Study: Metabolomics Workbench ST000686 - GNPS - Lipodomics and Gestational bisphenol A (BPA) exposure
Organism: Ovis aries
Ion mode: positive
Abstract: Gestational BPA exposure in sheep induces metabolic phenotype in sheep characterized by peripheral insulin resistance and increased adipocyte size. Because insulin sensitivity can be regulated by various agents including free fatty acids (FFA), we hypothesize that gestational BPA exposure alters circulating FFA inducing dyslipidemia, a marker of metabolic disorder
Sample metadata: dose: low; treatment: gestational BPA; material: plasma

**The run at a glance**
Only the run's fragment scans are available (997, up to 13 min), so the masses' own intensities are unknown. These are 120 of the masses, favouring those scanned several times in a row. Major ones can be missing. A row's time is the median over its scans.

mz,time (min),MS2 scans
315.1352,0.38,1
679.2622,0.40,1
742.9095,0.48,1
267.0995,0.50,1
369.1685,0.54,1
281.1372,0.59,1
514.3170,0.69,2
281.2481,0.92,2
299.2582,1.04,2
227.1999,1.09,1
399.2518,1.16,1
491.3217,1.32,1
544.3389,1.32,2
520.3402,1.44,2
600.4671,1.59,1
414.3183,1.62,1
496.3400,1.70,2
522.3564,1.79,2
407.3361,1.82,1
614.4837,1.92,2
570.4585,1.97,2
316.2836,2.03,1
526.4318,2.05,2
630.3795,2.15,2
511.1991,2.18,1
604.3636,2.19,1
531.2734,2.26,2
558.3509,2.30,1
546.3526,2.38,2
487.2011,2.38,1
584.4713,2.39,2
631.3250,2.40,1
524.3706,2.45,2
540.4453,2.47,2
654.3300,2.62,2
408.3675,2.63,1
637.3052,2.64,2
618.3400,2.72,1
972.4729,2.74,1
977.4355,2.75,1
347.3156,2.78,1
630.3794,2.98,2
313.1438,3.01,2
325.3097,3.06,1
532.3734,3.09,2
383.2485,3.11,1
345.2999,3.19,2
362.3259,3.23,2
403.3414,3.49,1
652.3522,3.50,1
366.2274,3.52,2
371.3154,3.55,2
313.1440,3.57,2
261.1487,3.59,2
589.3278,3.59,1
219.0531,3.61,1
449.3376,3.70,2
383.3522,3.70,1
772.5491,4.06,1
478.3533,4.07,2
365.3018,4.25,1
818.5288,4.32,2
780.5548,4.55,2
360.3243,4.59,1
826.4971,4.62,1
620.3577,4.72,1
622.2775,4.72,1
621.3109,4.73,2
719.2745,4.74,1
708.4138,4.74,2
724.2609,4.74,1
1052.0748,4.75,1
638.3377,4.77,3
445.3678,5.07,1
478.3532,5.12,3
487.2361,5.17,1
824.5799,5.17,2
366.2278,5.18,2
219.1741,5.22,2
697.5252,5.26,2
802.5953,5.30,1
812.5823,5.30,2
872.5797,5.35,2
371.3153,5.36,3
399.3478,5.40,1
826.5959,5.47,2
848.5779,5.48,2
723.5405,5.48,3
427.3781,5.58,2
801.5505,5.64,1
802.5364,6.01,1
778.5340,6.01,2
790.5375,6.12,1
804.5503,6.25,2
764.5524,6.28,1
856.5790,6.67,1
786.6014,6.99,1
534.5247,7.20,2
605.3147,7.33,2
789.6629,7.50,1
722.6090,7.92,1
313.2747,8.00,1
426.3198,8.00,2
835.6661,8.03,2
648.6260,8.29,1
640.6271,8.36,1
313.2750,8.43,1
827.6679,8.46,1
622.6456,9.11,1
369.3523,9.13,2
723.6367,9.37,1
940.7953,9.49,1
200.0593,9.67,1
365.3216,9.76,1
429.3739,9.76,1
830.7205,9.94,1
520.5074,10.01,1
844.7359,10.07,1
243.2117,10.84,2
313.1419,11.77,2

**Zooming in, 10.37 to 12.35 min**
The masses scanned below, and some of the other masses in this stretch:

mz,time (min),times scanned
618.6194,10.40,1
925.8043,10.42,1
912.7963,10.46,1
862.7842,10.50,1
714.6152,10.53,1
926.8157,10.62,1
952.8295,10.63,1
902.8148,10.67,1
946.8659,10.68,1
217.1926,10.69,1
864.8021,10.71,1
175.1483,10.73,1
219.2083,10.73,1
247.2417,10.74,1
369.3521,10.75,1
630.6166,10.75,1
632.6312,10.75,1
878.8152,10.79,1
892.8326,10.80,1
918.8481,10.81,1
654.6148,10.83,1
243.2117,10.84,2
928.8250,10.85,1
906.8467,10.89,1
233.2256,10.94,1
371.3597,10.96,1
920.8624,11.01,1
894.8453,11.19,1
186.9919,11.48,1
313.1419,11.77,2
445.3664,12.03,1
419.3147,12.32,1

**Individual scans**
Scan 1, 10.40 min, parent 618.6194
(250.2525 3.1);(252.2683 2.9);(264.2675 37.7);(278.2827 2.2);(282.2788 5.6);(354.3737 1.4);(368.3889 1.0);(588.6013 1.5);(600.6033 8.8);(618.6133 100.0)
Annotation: Level 3: Cer 18:1;O2/23:0 | C41H81NO3 | [M+H-H2O]+.
Peak assignments: 618.6133 = precursor; 600.6033 = C41H78NO+; 282.2788 = C18H36NO+; 278.2827 = C19H36N+; 264.2675 = C18H34N+; 252.2683 = C17H34N+; 250.2525 = C17H32N+

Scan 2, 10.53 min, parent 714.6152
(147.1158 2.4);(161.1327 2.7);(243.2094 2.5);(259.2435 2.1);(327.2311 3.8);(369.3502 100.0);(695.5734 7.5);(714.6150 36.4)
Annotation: Level 3: CE 22:6 | C49H76O2 | [M+NH4]+.
Peak assignments: 714.6150 = precursor; 369.3502 = C27H45+

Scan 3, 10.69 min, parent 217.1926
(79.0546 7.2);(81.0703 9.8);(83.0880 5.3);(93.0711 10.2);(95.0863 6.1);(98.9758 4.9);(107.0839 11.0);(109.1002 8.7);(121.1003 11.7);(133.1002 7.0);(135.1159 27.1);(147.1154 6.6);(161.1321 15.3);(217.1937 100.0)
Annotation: Composition C16H25+; not identified further. Confidence 0.92.
Peak assignments: 217.1937 = precursor; 161.1321 = C12H17+; 135.1159 = C10H15+; 133.1002 = C10H13+; 121.1003 = C9H13+; 109.1002 = C8H13+; 95.0863 = C7H11+; 93.0711 = C7H9+; 81.0703 = C6H9+; 79.0546 = C6H7+

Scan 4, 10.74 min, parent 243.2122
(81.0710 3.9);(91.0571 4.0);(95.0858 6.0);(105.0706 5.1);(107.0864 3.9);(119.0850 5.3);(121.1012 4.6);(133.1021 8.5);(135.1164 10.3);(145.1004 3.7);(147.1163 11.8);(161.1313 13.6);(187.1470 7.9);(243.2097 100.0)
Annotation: Composition C18H27+; not identified further. Confidence 1.00.
Peak assignments: 243.2097 = precursor; 187.1470 = C14H19+; 161.1313 = C12H17+; 147.1163 = C11H15+; 145.1004 = C11H13+; 135.1164 = C10H15+; 133.1021 = C10H13+; 121.1012 = C9H13+; 119.0850 = C9H11+; 107.0864 = C8H11+; 105.0706 = C8H9+; 95.0858 = C7H11+; 81.0710 = C6H9+

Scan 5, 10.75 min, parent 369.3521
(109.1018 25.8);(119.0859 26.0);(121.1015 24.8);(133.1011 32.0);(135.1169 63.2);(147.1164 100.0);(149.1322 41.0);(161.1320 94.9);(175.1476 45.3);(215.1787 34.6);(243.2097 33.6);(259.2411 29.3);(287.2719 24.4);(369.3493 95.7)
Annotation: Composition C27H45+; not identified further. Confidence 1.00. Likely class: Steroids and steroid derivatives.
Peak assignments: 369.3493 = precursor; 287.2719 = C21H35+; 259.2411 = C19H31+; 243.2097 = C18H27+; 215.1787 = C16H23+; 175.1476 = C13H19+; 161.1320 = C12H17+; 149.1322 = C11H17+; 147.1164 = C11H15+; 135.1169 = C10H15+; 133.1011 = C10H13+; 121.1015 = C9H13+; 119.0859 = C9H11+; 109.1018 = C8H13+

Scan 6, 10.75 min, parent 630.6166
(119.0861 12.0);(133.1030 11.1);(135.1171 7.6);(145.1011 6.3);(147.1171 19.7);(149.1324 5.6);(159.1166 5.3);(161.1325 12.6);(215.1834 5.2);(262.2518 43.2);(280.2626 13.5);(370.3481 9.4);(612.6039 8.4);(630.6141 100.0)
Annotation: Composition C42H80NO2+; not identified further. Confidence 0.92.
Peak assignments: 630.6141 = precursor; 612.6039 = C42H78NO+; 280.2626 = C18H34NO+; 262.2518 = C18H32N+; 161.1325 = C12H17+; 159.1166 = C12H15+; 149.1324 = C11H17+; 147.1171 = C11H15+; 145.1011 = C11H13+; 135.1171 = C10H15+; 119.0861 = C9H11+

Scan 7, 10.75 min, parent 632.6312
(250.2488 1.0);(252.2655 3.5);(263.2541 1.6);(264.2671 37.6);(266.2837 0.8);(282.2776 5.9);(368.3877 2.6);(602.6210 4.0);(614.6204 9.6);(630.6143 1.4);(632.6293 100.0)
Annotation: ceramide; Cer 18:1;O2/24:0; C42H83NO3; [M+H-H2O]+. Double-bond positions are not determined.
Peak assignments: 632.6293 = precursor; 614.6204 = C42H80NO+; 602.6210 = C41H80NO+; 368.3877 = C24H50NO+; 282.2776 = C18H36NO+; 264.2671 = C18H34N+

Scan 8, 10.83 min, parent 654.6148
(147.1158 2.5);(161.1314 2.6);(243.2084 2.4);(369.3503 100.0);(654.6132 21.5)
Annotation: CE 17:1, C44H76O2, [M+NH4]+; cholesteryl ester by its class-specific fragments.
Peak assignments: 654.6132 = precursor; 369.3503 = C27H45+

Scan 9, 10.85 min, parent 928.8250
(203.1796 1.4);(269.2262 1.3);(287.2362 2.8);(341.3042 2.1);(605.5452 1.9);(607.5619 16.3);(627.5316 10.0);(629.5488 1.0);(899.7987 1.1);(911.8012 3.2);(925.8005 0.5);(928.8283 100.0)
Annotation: Ion C59H110NO6+, likely [M+NH4]+ of C59H106O6; structure open. Confidence 0.98. Likely class: Glycerolipids.
Peak assignments: 928.8283 = precursor; 911.8012 = C59H107O6+; 899.7987 = C58H107O6+; 629.5488 = C41H73O4+; 627.5316 = C41H71O4+; 607.5619 = C39H75O4+; 605.5452 = C39H73O4+; 341.3042 = C21H41O3+; 287.2362 = C20H31O+; 269.2262 = C20H29+; 203.1796 = C15H23+

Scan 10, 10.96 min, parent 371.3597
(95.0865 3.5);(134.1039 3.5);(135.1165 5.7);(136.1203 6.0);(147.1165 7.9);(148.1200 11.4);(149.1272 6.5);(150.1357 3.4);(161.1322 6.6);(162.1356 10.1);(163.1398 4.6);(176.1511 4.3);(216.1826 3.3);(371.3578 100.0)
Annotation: Low-mass fragments fit 161.1322 C12H17+, 149.1272 C6H17N2O2+, 147.1165 C11H15+, 135.1165 C10H15+, 95.0865 C7H11+.

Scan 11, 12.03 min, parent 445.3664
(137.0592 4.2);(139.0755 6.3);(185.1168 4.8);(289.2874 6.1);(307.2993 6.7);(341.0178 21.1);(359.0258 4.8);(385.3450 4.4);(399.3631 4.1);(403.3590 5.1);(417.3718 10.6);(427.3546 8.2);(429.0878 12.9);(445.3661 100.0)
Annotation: Reads as siloxane background ion. Confidence 0.95.

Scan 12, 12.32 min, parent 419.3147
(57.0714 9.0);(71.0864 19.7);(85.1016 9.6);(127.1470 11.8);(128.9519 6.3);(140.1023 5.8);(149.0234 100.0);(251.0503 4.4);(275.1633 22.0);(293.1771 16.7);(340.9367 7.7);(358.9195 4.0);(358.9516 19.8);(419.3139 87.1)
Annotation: Ranked ion formulas (unconfirmed): C26H43O4+ 0.62. Top candidate: [M+H]+ of C26H42O4. Under C26H43O4+: assigned product ions: 275.1633 C17H23O3+, 149.0234 C8H5O3+, 127.1470 C9H19+, 85.1016 C6H13+, 71.0864 C5H11+. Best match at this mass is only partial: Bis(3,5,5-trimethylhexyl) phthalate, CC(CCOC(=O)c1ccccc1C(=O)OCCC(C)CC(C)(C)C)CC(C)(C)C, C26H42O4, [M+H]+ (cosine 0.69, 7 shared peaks).

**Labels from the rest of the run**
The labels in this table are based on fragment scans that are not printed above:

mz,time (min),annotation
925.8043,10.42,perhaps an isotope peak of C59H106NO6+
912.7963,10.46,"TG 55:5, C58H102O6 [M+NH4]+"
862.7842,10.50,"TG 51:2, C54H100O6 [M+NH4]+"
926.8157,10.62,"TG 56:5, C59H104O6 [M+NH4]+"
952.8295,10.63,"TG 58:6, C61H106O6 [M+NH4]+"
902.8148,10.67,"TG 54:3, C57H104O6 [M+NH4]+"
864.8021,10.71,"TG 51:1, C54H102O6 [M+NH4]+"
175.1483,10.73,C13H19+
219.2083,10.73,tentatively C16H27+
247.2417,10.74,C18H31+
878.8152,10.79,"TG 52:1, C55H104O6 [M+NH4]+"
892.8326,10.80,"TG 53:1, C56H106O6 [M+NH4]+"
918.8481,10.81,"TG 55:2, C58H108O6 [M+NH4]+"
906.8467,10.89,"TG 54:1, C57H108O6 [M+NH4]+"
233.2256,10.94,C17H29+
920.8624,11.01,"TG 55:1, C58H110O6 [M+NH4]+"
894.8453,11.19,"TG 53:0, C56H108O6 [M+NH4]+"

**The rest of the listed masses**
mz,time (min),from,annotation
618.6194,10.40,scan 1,"Cer 18:1;O2/23:0, C41H81NO3 [M+H-H2O]+"
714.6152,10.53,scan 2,"CE 22:6, C49H76O2 [M+NH4]+"
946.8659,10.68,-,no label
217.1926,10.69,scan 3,C16H25+
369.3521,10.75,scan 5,C27H45+
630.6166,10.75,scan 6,C42H80NO2+
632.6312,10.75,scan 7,"Cer 18:1;O2/24:0, C42H83NO3 [M+H-H2O]+"
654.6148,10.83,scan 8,"CE 17:1, C44H76O2 [M+NH4]+"
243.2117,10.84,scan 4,C18H27+
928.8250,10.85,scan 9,probably C59H106O6 [M+NH4]+
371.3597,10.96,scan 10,no label
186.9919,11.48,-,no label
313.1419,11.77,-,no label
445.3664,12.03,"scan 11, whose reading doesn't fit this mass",no label
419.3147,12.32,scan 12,no label